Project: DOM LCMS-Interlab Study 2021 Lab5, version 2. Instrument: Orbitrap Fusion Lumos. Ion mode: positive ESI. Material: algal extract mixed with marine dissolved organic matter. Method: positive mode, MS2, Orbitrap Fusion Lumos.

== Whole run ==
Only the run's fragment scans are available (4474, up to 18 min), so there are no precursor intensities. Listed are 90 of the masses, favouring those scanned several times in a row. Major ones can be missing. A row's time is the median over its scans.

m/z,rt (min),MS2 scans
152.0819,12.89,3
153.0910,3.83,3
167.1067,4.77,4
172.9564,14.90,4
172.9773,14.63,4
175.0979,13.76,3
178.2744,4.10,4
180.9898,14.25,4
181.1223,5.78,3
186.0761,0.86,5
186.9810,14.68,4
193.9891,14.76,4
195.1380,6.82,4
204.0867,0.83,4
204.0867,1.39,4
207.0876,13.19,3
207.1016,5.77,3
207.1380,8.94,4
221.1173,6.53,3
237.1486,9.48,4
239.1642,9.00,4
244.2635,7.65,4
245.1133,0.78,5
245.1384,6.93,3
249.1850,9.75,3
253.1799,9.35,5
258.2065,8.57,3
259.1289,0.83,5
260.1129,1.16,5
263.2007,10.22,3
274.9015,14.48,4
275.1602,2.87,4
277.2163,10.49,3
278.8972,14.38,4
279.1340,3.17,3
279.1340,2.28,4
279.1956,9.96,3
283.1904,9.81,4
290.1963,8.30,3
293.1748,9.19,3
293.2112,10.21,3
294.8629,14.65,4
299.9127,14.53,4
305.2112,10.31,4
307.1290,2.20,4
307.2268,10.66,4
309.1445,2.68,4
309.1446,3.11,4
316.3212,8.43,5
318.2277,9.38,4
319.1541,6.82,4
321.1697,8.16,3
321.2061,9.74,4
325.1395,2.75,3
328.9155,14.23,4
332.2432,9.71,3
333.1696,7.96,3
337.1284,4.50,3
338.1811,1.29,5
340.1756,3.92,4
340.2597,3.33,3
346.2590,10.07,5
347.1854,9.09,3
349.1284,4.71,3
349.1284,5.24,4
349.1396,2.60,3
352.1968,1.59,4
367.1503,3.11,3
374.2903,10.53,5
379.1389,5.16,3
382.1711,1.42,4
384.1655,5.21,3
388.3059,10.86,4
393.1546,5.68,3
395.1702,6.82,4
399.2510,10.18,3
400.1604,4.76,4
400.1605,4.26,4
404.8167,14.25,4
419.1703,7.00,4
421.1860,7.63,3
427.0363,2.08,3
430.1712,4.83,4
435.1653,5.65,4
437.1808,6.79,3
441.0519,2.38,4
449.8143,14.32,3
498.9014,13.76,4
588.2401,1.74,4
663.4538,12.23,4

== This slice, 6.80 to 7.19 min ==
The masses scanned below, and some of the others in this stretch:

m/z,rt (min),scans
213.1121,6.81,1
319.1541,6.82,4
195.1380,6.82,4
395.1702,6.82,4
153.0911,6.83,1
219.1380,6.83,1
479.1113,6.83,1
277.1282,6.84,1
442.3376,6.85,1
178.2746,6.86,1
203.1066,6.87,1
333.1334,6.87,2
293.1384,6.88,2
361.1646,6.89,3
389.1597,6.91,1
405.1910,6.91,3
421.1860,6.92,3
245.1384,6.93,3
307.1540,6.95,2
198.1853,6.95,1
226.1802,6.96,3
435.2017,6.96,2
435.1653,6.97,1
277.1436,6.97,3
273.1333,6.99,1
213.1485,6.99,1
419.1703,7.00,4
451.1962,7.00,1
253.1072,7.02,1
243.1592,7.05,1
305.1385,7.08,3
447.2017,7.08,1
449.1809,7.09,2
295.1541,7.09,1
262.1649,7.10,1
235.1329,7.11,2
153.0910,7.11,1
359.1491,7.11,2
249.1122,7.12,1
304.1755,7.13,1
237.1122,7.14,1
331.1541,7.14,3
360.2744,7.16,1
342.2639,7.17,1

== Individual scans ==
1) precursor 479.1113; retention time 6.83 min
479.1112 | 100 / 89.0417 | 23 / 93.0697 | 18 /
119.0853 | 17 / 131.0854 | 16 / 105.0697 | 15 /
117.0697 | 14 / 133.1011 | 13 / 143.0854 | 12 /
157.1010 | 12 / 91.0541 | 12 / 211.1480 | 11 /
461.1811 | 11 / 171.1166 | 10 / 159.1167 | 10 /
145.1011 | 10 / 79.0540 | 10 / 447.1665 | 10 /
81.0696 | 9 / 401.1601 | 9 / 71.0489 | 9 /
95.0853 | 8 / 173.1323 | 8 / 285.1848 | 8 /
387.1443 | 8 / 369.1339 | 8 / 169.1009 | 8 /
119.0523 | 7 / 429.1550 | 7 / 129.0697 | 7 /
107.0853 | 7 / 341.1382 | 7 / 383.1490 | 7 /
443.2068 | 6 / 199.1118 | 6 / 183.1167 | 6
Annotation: Low-mass fragments fit 173.1323 C13H17+, 171.1166 C13H15+, 169.1009 C13H13+, 159.1167 C12H15+, 157.1010 C12H13+, 145.1011 C11H13+, 143.0854 C11H11+, 133.1011 C10H13+, 131.0854 C10H11+, 129.0697 C10H9+, 119.0853 C9H11+, 117.0697 C9H9+, 107.0853 C8H11+, 105.0697 C8H9+, 95.0853 C7H11+, 93.0697 C7H9+, 91.0541 C7H7+, 81.0696 C6H9+, 79.0540 C6H7+, 71.0489 C4H7O+. Commonly read as 91.0541 (benzyl or tropylium), though other structures fit. No formula scored well. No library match.

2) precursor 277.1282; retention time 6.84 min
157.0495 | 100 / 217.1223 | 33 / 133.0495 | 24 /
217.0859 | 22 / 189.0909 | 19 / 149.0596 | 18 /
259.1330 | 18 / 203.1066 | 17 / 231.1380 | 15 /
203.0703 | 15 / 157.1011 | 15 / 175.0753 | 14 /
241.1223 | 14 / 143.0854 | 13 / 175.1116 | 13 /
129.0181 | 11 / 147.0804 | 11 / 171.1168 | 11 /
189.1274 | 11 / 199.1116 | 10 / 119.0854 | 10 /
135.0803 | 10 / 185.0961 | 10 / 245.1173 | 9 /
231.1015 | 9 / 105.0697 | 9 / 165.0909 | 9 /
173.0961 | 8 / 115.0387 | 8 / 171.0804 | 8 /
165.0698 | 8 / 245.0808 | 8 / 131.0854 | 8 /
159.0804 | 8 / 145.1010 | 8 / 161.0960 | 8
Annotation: Likely Triethyl citrate, CCOC(=O)CC(O)(CC(=O)OCC)C(=O)OCC or a close isomer (C12H20O7, [M+H]+).

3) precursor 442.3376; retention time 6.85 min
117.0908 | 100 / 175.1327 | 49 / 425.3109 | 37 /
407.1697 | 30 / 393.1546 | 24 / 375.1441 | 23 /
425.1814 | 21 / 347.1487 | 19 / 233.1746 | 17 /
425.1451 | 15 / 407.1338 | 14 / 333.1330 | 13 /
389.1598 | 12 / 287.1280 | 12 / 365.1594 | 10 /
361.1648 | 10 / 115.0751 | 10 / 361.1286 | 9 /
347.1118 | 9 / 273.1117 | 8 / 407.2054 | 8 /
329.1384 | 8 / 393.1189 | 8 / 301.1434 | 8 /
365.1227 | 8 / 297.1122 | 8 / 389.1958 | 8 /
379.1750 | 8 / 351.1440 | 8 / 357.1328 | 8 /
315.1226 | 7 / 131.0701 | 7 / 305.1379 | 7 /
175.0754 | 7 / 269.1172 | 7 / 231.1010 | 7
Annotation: Likely PPG (7), CC(O)COC(C)COC(C)COC(C)COC(C)COC(C)COC(C)CO or a close isomer (C21H44O8, [M+NH4]+). Estimated probability 0.75. Likely class: Organooxygen compounds.
Peaks: 115.0751 = C6H11O2+; 117.0908 = C6H13O2+; 131.0701 = C6H11O3+; 175.0754 = C11H11O2+; 175.1327 = C9H19O3+; 233.1746 = C12H25O4+; 425.3109 = C21H45O8+ (NH3 lost)
Structure candidates for C21H44O8 [M+NH4]+, most likely first: PPG (7), CC(O)COC(C)COC(C)COC(C)COC(C)COC(C)COC(C)CO: 10%; other: 90%

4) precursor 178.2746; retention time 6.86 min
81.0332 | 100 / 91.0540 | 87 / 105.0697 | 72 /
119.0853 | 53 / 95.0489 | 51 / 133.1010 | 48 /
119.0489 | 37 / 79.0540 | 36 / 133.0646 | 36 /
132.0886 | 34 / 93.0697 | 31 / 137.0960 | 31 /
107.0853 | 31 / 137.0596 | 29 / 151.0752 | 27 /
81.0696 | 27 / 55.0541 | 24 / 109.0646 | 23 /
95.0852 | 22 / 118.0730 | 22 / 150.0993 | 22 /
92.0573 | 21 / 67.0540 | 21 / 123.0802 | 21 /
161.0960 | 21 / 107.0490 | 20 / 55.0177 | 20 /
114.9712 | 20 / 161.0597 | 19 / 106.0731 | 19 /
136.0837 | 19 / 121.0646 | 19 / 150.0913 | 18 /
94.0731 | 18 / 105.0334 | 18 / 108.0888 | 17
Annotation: No formula scored well. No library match.

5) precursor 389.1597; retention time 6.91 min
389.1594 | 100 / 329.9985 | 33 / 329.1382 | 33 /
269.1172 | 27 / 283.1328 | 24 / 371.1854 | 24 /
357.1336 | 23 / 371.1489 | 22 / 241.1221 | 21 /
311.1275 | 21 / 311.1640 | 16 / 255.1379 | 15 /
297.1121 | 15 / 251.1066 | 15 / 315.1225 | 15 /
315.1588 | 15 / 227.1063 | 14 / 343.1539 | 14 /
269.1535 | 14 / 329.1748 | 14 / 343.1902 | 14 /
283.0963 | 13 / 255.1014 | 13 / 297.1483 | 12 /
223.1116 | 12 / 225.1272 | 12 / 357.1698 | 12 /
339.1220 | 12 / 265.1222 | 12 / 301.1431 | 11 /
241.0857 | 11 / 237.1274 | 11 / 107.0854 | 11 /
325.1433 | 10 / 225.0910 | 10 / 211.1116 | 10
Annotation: Composition C21H25O7+; not identified further. Estimated probability 0.99.
Peaks: 107.0854 = C8H11+; 211.1116 = C15H15O+; 223.1116 = C16H15O+; 225.0910 = C15H13O2+; 225.1272 = C16H17O+; 227.1063 = C15H15O2+; 237.1274 = C17H17O+; 241.0857 = C15H13O3+; 241.1221 = C16H17O2+; 251.1066 = C17H15O2+; 255.1014 = C16H15O3+; 255.1379 = C17H19O2+; 265.1222 = C18H17O2+; 269.1172 = C17H17O3+; 269.1535 = C18H21O2+; 283.0963 = C17H15O4+; 283.1328 = C18H19O3+; 297.1121 = C18H17O4+ (C3H8O3 lost); 297.1483 = C19H21O3+ (C2H4O4 lost); 301.1431 = C18H21O4+ (C3H4O3 lost); 311.1275 = C19H19O4+ (C2H6O3 lost); 311.1640 = C20H23O3+ (CH2O4 lost); 315.1225 = C18H19O5+ (C3H6O2 lost); 315.1588 = C19H23O4+ (C2H2O3 lost); 325.1433 = C20H21O4+ (CH2O2 + H2O lost); 329.1382 = C19H21O5+ (C2H4O2 lost); 339.1220 = C20H19O5+; 343.1539 = C20H23O5+ (CH2O2 lost); 357.1336 = C20H21O6+ (CH4O lost); 371.1489 = C21H23O6+ (H2O lost); 389.1594 = C21H25O7+ precursor

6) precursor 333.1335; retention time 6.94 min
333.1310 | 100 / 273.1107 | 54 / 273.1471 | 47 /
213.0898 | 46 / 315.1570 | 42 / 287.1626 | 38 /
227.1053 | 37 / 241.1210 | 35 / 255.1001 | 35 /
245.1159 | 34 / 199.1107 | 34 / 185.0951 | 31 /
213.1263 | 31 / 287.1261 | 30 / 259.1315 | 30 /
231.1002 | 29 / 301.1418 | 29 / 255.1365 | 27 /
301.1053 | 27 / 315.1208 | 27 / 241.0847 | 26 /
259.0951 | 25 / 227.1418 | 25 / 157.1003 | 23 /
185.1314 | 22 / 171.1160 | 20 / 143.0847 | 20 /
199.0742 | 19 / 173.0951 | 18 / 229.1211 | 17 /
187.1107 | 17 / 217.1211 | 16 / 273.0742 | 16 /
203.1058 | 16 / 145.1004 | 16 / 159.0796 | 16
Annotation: Composition C18H21O6+; not identified further.

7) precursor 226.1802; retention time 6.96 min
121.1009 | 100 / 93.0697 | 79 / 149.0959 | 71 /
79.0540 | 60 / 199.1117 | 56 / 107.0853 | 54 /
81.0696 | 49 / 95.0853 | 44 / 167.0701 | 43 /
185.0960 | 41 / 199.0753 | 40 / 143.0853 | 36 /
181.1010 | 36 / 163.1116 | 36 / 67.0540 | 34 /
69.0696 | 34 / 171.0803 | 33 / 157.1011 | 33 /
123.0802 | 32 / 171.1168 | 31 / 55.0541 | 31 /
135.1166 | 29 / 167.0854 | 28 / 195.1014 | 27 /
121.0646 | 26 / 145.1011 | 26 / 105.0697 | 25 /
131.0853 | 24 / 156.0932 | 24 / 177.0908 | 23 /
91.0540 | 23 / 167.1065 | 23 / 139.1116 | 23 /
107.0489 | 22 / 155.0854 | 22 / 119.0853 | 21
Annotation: Composition C13H24NO2+; not identified further. This scan alone may not settle the call. Estimated probability 0.98.
Peaks: 55.0541 = C4H7+; 67.0540 = C5H7+; 69.0696 = C5H9+; 79.0540 = C6H7+; 81.0696 = C6H9+; 91.0540 = C7H7+; 93.0697 = C7H9+; 95.0853 = C7H11+; 105.0697 = C8H9+; 107.0489 = C7H7O+; 107.0853 = C8H11+; 119.0853 = C9H11+; 121.0646 = C8H9O+; 121.1009 = C9H13+; 123.0802 = C8H11O+; 131.0853 = C10H11+; 135.1166 = C10H15+ (C3H9NO2 lost); 139.1116 = C9H15O+ (C4H9NO lost); 145.1011 = C11H13+; 149.0959 = C10H13O+; 163.1116 = C11H15O+; 167.1065 = C10H15O2+ (C3H9N lost)

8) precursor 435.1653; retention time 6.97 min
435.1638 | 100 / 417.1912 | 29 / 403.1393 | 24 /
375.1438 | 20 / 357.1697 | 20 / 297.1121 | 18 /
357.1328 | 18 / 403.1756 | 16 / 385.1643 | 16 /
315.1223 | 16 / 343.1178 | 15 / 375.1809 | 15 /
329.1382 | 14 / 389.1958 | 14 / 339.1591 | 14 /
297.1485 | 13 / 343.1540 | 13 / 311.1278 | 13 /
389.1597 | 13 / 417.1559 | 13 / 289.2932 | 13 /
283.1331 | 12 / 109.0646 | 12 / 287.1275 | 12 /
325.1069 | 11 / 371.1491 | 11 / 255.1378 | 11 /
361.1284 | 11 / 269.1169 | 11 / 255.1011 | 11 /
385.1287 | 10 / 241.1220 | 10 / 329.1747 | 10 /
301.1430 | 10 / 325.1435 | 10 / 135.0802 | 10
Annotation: C22H27O9+; most likely C22H26O9 as [M+H]+. No structure assigned. This scan alone may not settle the call. Estimated probability 0.79.
Peaks: 109.0646 = C7H9O+; 135.0802 = C9H11O+; 241.1220 = C16H17O2+; 255.1011 = C16H15O3+; 255.1378 = C17H19O2+; 269.1169 = C17H17O3+; 283.1331 = C18H19O3+; 287.1275 = C17H19O4+; 297.1121 = C18H17O4+; 297.1485 = C19H21O3+; 301.1430 = C18H21O4+; 311.1278 = C19H19O4+; 315.1223 = C18H19O5+; 325.1069 = C19H17O5+; 325.1435 = C20H21O4+; 329.1382 = C19H21O5+; 329.1747 = C20H25O4+; 339.1591 = C21H23O4+ (CH4O5 lost); 343.1178 = C19H19O6+ (C3H8O3 lost); 343.1540 = C20H23O5+ (C2H4O4 lost); 357.1328 = C20H21O6+ (C2H6O3 lost); 357.1697 = C21H25O5+ (CH2O4 lost); 361.1284 = C19H21O7+ (C3H6O2 lost); 371.1491 = C21H23O6+ (CH2O2 + H2O lost); 375.1438 = C20H23O7+ (C2H4O2 lost); 385.1287 = C21H21O7+; 389.1597 = C21H25O7+ (CH2O2 lost); 403.1393 = C21H23O8+ (CH4O lost); 435.1638 = C22H27O9+ precursor

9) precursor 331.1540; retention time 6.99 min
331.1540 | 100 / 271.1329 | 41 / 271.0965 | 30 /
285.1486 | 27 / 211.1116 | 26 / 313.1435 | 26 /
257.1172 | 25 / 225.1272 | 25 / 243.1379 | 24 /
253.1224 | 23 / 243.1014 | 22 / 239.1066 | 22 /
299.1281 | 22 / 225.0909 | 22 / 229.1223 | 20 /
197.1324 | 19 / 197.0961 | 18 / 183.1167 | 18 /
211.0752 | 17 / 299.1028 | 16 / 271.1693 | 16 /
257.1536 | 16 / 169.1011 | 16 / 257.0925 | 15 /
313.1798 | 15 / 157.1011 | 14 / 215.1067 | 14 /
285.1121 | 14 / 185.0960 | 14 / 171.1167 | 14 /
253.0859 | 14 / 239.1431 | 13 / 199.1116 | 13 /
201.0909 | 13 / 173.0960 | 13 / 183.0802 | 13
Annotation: Composition C19H23O5+; not identified further. Estimated probability 1.00.
Peaks: 157.1011 = C12H13+; 169.1011 = C13H13+; 171.1167 = C13H15+; 173.0960 = C12H13O+; 183.0802 = C13H11O+; 183.1167 = C14H15+; 185.0960 = C13H13O+; 197.0961 = C14H13O+; 197.1324 = C15H17+; 199.1116 = C14H15O+; 201.0909 = C13H13O2+; 211.0752 = C14H11O2+; 211.1116 = C15H15O+; 215.1067 = C14H15O2+; 225.0909 = C15H13O2+; 225.1272 = C16H17O+; 229.1223 = C15H17O2+; 239.1066 = C16H15O2+ (C3H8O3 lost); 239.1431 = C17H19O+ (C2H4O4 lost); 243.1014 = C15H15O3+ (C4H8O2 lost); 243.1379 = C16H19O2+ (C3H4O3 lost); 253.0859 = C16H13O3+; 253.1224 = C17H17O2+ (C2H6O3 lost); 257.1172 = C16H17O3+ (C3H6O2 lost); 257.1536 = C17H21O2+ (C2H2O3 lost); 271.0965 = C16H15O4+ (C3H8O lost); 271.1329 = C17H19O3+ (C2H4O2 lost); 285.1121 = C17H17O4+ (C2H6O lost); 285.1486 = C18H21O3+ (CH2O2 lost); 299.1281 = C18H19O4+ (CH4O lost); 313.1435 = C19H21O4+ (H2O lost); 331.1540 = C19H23O5+ precursor

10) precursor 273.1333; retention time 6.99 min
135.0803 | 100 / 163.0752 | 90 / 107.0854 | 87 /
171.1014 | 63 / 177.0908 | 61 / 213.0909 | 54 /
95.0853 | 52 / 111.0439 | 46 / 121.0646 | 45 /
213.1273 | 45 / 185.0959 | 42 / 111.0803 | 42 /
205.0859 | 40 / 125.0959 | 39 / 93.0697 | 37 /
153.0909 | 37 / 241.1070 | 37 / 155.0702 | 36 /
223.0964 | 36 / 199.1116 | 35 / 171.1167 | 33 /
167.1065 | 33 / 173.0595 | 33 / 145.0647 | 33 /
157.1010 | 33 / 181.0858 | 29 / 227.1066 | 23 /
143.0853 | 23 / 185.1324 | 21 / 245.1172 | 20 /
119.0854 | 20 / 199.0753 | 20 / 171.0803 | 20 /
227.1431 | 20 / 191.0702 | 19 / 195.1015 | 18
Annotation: C13H21O6+; most likely C13H20O6 as [M+H]+. No structure assigned. Estimated probability 0.97.
Peaks: 93.0697 = C7H9+; 95.0853 = C7H11+; 107.0854 = C8H11+; 111.0439 = C6H7O2+; 111.0803 = C7H11O+; 119.0854 = C9H11+; 121.0646 = C8H9O+; 125.0959 = C8H13O+; 135.0803 = C9H11O+; 143.0853 = C11H11+; 145.0647 = C10H9O+; 153.0909 = C9H13O2+; 155.0702 = C8H11O3+; 157.1010 = C12H13+; 163.0752 = C10H11O2+; 167.1065 = C10H15O2+; 171.0803 = C12H11O+; 171.1014 = C9H15O3+; 173.0595 = C11H9O2+; 177.0908 = C11H13O2+; 181.0858 = C10H13O3+ (C3H8O3 lost); 191.0702 = C11H11O3+; 195.1015 = C11H15O3+ (C2H6O3 lost); 205.0859 = C12H13O3+; 223.0964 = C12H15O4+; 241.1070 = C12H17O5+ (CH4O lost)

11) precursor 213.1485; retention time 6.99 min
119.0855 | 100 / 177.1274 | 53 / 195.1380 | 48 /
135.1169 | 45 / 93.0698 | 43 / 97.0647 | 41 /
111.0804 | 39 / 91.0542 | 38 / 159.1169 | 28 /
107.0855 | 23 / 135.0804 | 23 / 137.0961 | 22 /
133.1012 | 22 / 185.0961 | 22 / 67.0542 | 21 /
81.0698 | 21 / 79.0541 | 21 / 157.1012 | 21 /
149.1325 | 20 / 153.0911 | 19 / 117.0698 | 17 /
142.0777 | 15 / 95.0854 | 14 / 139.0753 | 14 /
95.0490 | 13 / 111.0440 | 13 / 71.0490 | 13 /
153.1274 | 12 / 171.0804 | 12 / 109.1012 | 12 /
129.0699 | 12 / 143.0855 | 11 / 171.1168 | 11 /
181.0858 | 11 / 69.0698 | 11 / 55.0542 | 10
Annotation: Composition C12H21O3+; not identified further. Estimated probability 1.00.
Peaks: 55.0542 = C4H7+; 67.0542 = C5H7+; 69.0698 = C5H9+; 71.0490 = C4H7O+; 79.0541 = C6H7+; 81.0698 = C6H9+; 91.0542 = C7H7+; 93.0698 = C7H9+; 95.0490 = C6H7O+; 95.0854 = C7H11+; 97.0647 = C6H9O+; 107.0855 = C8H11+; 109.1012 = C8H13+; 111.0440 = C6H7O2+; 111.0804 = C7H11O+; 117.0698 = C9H9+; 119.0855 = C9H11+; 129.0699 = C10H9+; 133.1012 = C10H13+; 135.0804 = C9H11O+; 135.1169 = C10H15+ (C2H6O3 lost); 137.0961 = C9H13O+ (C3H8O2 lost); 139.0753 = C8H11O2+ (C4H10O lost); 143.0855 = C11H11+; 149.1325 = C11H17+ (CH2O2 + H2O lost); 153.0911 = C9H13O2+ (C3H8O lost); 153.1274 = C10H17O+ (C2H4O2 lost); 159.1169 = C12H15+ (3 H2O lost); 177.1274 = C12H17O+ (2 H2O lost); 195.1380 = C12H19O2+ (H2O lost)

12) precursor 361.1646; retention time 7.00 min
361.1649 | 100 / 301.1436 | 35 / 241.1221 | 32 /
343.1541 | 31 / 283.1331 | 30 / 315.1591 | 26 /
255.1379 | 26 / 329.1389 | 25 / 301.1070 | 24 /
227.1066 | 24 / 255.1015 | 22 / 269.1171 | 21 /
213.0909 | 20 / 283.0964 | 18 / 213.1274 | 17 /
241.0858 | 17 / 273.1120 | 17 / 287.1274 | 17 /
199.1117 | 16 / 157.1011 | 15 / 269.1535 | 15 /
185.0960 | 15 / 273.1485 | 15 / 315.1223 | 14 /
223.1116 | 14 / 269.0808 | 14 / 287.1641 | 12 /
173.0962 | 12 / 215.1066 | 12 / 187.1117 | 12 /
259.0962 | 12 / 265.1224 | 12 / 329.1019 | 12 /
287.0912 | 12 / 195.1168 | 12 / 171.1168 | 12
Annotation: Composition C20H25O6+; not identified further. May be an in-source fragment. Estimated probability 1.00.
Peaks: 157.1011 = C12H13+; 171.1168 = C13H15+; 173.0962 = C12H13O+; 185.0960 = C13H13O+; 187.1117 = C13H15O+; 195.1168 = C15H15+; 199.1117 = C14H15O+; 213.0909 = C14H13O2+; 213.1274 = C15H17O+; 215.1066 = C14H15O2+; 223.1116 = C16H15O+; 227.1066 = C15H15O2+; 241.0858 = C15H13O3+; 241.1221 = C16H17O2+; 255.1015 = C16H15O3+; 255.1379 = C17H19O2+; 259.0962 = C15H15O4+; 265.1224 = C18H17O2+; 269.1171 = C17H17O3+ (C3H8O3 lost); 269.1535 = C18H21O2+ (C2H4O4 lost); 273.1120 = C16H17O4+ (C4H8O2 lost); 273.1485 = C17H21O3+ (C3H4O3 lost); 283.0964 = C17H15O4+; 283.1331 = C18H19O3+ (C2H6O3 lost); 287.0912 = C16H15O5+ (C4H10O lost); 287.1274 = C17H19O4+ (C3H6O2 lost); 287.1641 = C18H23O3+ (C2H2O3 lost); 301.1070 = C17H17O5+ (C3H8O lost); 301.1436 = C18H21O4+ (C2H4O2 lost); 315.1223 = C18H19O5+ (C2H6O lost); 315.1591 = C19H23O4+ (CH2O2 lost); 329.1389 = C19H21O5+ (CH4O lost); 343.1541 = C20H23O5+ (H2O lost); 361.1649 = C20H25O6+ precursor

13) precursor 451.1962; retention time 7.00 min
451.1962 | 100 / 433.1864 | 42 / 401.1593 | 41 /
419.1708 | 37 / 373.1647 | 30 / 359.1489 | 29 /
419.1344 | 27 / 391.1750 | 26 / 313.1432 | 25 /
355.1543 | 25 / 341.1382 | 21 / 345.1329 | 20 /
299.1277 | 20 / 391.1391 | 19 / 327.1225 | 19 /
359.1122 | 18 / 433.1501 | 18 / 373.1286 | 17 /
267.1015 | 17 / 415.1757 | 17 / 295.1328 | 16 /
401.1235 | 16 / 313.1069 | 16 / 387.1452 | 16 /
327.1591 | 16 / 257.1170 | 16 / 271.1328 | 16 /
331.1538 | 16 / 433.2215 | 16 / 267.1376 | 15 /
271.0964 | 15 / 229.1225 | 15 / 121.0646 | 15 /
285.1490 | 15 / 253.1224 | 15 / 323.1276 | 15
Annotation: C23H31O9+; most likely C23H30O9 as [M+H]+. No structure assigned. Estimated probability 0.84.
Peaks: 121.0646 = C8H9O+; 229.1225 = C15H17O2+; 253.1224 = C17H17O2+; 257.1170 = C16H17O3+; 267.1376 = C18H19O2+; 271.0964 = C16H15O4+; 271.1328 = C17H19O3+; 285.1490 = C18H21O3+; 299.1277 = C18H19O4+; 313.1432 = C19H21O4+; 323.1276 = C20H19O4+; 327.1591 = C20H23O4+; 331.1538 = C19H23O5+; 341.1382 = C20H21O5+; 345.1329 = C19H21O6+; 355.1543 = C21H23O5+; 359.1489 = C20H23O6+ (C3H8O3 lost); 373.1286 = C20H21O7+; 373.1647 = C21H25O6+ (C2H6O3 lost); 391.1391 = C20H23O8+ (C3H8O lost); 391.1750 = C21H27O7+ (C2H4O2 lost); 401.1593 = C22H25O7+; 415.1757 = C23H27O7+ (2 H2O lost); 433.1864 = C23H29O8+ (H2O lost); 451.1962 = C23H31O9+ precursor

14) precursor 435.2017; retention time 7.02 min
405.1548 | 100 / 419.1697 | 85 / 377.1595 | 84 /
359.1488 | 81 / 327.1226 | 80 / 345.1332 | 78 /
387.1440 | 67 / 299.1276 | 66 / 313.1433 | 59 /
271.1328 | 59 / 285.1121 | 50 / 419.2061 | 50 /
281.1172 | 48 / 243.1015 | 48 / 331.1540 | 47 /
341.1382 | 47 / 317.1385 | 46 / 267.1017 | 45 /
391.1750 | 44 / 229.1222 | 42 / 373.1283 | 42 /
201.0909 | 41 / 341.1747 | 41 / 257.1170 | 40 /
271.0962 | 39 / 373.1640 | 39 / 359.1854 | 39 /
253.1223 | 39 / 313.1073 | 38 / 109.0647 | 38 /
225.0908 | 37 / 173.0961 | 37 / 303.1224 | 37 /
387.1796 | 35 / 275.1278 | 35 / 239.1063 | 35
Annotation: Composition C23H31O8+; not identified further. Estimated probability 0.96.
Peaks: 109.0647 = C7H9O+; 173.0961 = C12H13O+; 201.0909 = C13H13O2+; 225.0908 = C15H13O2+; 229.1222 = C15H17O2+; 239.1063 = C16H15O2+; 243.1015 = C15H15O3+; 253.1223 = C17H17O2+; 257.1170 = C16H17O3+; 271.0962 = C16H15O4+; 271.1328 = C17H19O3+; 275.1278 = C16H19O4+; 285.1121 = C17H17O4+; 299.1276 = C18H19O4+; 303.1224 = C17H19O5+; 313.1433 = C19H21O4+; 317.1385 = C18H21O5+; 331.1540 = C19H23O5+; 341.1382 = C20H21O5+; 341.1747 = C21H25O4+ (C2H6O4 lost); 345.1332 = C19H21O6+ (C4H10O2 lost); 359.1488 = C20H23O6+ (C3H8O2 lost); 359.1854 = C21H27O5+ (C2H4O3 lost); 373.1283 = C20H21O7+; 373.1640 = C21H25O6+ (C2H6O2 lost); 377.1595 = C20H25O7+ (C3H6O lost); 387.1440 = C21H23O7+; 387.1796 = C22H27O6+ (CH4O2 lost); 391.1750 = C21H27O7+ (C2H4O lost); 405.1548 = C21H25O8+ (C2H6 lost); 419.1697 = C22H27O8+ (CH4 lost)

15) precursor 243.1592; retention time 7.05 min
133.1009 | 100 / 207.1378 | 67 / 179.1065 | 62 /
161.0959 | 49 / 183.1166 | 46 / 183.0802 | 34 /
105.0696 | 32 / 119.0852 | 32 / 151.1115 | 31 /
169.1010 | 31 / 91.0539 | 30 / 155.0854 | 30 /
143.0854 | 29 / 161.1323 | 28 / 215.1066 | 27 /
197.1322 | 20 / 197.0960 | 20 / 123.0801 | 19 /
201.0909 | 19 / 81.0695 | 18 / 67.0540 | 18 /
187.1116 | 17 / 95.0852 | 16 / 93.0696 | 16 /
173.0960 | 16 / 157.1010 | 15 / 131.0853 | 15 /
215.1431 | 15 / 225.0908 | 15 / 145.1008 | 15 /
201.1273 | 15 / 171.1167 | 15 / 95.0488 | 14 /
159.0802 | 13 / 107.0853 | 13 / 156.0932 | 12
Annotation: C13H23O4+; most likely C13H22O4 as [M+H]+. No structure assigned. Estimated probability 0.87.
Peaks: 67.0540 = C5H7+; 81.0695 = C6H9+; 91.0539 = C7H7+; 93.0696 = C7H9+; 95.0488 = C6H7O+; 95.0852 = C7H11+; 105.0696 = C8H9+; 107.0853 = C8H11+; 119.0852 = C9H11+; 123.0801 = C8H11O+; 131.0853 = C10H11+; 133.1009 = C10H13+; 143.0854 = C11H11+; 145.1008 = C11H13+; 151.1115 = C10H15O+ (C3H8O3 lost); 155.0854 = C12H11+; 156.0932 = C12H12+•; 157.1010 = C12H13+; 159.0802 = C11H11O+; 161.0959 = C11H13O+; 161.1323 = C12H17+; 171.1167 = C13H15+; 173.0960 = C12H13O+; 179.1065 = C11H15O2+; 207.1378 = C13H19O2+ (2 H2O lost)

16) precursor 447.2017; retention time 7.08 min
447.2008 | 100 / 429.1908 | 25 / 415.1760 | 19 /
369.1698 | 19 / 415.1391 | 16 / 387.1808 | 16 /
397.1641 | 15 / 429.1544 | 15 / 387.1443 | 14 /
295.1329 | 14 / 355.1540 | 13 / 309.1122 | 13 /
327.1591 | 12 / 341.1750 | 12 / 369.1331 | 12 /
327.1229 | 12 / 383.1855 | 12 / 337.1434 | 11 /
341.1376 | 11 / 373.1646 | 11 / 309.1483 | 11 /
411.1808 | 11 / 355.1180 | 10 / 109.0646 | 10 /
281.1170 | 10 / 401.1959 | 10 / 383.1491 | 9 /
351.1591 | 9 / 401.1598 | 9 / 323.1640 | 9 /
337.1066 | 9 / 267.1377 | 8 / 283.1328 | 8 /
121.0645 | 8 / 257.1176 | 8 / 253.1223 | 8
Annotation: Ion formula probably C24H31O8+. This spectrum alone may not be enough to confirm it. Estimated probability 0.64.
Peaks: 109.0646 = C7H9O+; 121.0645 = C8H9O+; 253.1223 = C17H17O2+; 257.1176 = C16H17O3+; 267.1377 = C18H19O2+; 281.1170 = C18H17O3+; 283.1328 = C18H19O3+; 295.1329 = C19H19O3+; 309.1483 = C20H21O3+; 323.1640 = C21H23O3+; 327.1229 = C19H19O5+; 327.1591 = C20H23O4+; 337.1434 = C21H21O4+; 341.1376 = C20H21O5+; 341.1750 = C21H25O4+; 351.1591 = C22H23O4+; 355.1540 = C21H23O5+ (C3H8O3 lost); 369.1331 = C21H21O6+; 369.1698 = C22H25O5+ (C2H6O3 lost); 373.1646 = C21H25O6+ (C3H6O2 lost); 383.1491 = C22H23O6+; 383.1855 = C23H27O5+ (CH2O2 + H2O lost); 387.1443 = C21H23O7+ (C3H8O lost); 387.1808 = C22H27O6+ (C2H4O2 lost); 397.1641 = C23H25O6+; 401.1598 = C22H25O7+ (C2H6O lost); 401.1959 = C23H29O6+ (CH2O2 lost); 411.1808 = C24H27O6+ (2 H2O lost); 429.1908 = C24H29O7+ (H2O lost); 447.2008 = C24H31O8+ precursor

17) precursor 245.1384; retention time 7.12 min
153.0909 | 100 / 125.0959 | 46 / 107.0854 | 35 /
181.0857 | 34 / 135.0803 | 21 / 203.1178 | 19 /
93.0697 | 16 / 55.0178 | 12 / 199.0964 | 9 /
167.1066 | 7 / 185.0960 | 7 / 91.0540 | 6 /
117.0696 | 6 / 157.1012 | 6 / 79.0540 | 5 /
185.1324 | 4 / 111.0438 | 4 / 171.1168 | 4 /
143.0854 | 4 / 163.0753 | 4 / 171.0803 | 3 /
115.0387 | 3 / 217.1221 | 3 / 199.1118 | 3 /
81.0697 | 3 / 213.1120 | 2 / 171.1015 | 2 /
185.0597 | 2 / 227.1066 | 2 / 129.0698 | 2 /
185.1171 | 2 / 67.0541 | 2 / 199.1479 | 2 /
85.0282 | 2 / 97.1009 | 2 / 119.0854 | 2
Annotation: [M+H]+ of C12H20O5; a weak lead is dimethyl 4-oxodecanedioate, COC(=O)CCCCCC(=O)CCC(=O)OC or something close to it. Estimated probability 0.52.
Peaks: 55.0178 = C3H3O+; 79.0540 = C6H7+; 91.0540 = C7H7+; 93.0697 = C7H9+; 107.0854 = C8H11+; 111.0438 = C6H7O2+; 117.0696 = C9H9+; 125.0959 = C8H13O+; 135.0803 = C9H11O+; 153.0909 = C9H13O2+ (C3H8O3 lost); 167.1066 = C10H15O2+ (C2H6O3 lost); 181.0857 = C10H13O3+; 199.0964 = C10H15O4+ (C2H6O lost)
Structure candidates for C12H20O5 [M+H]+, most likely first: dimethyl 4-oxodecanedioate, COC(=O)CCCCCC(=O)CCC(=O)OC: 38%; dimethyl 5-oxodecanedioate, COC(=O)CCCCC(=O)CCCC(=O)OC: 4%; dimethyl 2-(3-oxobutyl)hexanedioate, COC(=O)CCCC(CCC(C)=O)C(=O)OC: 3%; other: 55%

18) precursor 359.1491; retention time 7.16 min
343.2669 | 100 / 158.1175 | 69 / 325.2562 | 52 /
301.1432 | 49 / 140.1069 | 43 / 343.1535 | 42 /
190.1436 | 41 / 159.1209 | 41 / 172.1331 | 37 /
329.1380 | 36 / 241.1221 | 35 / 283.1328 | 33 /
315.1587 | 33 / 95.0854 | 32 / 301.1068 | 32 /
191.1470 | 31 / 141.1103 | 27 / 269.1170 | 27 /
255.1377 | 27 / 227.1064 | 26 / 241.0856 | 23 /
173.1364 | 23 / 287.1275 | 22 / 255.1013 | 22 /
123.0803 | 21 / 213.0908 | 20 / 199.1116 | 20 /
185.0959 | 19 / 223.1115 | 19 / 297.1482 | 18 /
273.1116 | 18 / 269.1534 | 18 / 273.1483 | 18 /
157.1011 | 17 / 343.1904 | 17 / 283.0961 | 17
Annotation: Ion formula probably C20H23O6+. Estimated probability 0.89.
Peaks: 95.0854 = C7H11+; 123.0803 = C8H11O+; 157.1011 = C12H13+; 185.0959 = C13H13O+; 199.1116 = C14H15O+; 213.0908 = C14H13O2+; 223.1115 = C16H15O+; 227.1064 = C15H15O2+; 241.0856 = C15H13O3+; 241.1221 = C16H17O2+; 255.1013 = C16H15O3+; 255.1377 = C17H19O2+; 269.1170 = C17H17O3+ (C3H6O3 lost); 269.1534 = C18H21O2+ (C2H2O4 lost); 273.1116 = C16H17O4+ (C4H6O2 lost); 273.1483 = C17H21O3+ (C3H2O3 lost); 283.0961 = C17H15O4+ (C3H8O2 lost); 283.1328 = C18H19O3+ (C2H4O3 lost); 287.1275 = C17H19O4+ (C3H4O2 lost); 297.1482 = C19H21O3+ (CH2O3 lost); 301.1068 = C17H17O5+ (C3H6O lost); 301.1432 = C18H21O4+ (C2H2O2 lost); 315.1587 = C19H23O4+ (CO2 lost); 329.1380 = C19H21O5+ (CH2O lost)

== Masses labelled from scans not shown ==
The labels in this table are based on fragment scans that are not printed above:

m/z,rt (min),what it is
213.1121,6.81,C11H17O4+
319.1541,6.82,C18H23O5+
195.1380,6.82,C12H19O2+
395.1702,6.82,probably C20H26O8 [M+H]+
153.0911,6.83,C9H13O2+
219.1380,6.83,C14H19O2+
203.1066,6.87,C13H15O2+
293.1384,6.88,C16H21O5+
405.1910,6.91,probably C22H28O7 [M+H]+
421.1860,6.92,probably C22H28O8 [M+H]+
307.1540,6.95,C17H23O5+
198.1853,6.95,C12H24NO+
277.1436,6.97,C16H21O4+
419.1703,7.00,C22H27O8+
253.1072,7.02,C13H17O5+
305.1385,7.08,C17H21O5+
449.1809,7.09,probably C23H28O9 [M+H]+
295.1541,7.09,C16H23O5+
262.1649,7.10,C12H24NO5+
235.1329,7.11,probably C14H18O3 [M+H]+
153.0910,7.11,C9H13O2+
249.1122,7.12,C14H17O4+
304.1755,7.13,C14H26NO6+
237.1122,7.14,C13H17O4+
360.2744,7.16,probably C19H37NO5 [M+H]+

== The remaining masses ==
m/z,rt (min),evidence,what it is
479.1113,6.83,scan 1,not assigned
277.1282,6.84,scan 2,"likely Triethyl citrate or an isomer, C12H20O7 [M+H]+, usually a lab contaminant"
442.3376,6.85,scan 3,"likely PPG (7) or an isomer, C21H44O8 [M+NH4]+, usually a lab contaminant"
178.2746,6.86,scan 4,not assigned
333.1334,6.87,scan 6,probably C18H21O6+
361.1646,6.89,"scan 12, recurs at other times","C20H25O6+ (perhaps background, or a peak's tail)"
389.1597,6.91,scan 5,C21H25O7+
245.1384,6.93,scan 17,"tentatively dimethyl 4-oxodecanedioate or an isomer, C12H20O5 [M+H]+"
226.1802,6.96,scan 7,probably C13H24NO2+
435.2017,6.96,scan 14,C23H31O8+
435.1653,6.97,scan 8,probably C22H26O9 [M+H]+
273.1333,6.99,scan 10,probably C13H20O6 [M+H]+
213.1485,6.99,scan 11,C12H21O3+
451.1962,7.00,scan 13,probably C23H30O9 [M+H]+
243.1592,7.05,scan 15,probably C13H22O4 [M+H]+
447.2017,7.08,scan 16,tentatively C24H31O8+
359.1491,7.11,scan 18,tentatively C20H23O6+
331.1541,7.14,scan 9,C19H23O5+
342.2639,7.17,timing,probably [M+H-H2O]+ of the molecule that gives 360.2744 (C19H37NO5)

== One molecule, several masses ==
- At 7.16 min, 2 masses probably come from one molecule, C19H37NO5: 360.2744 [M+H]+ and 342.2639 [M+H-H2O]+.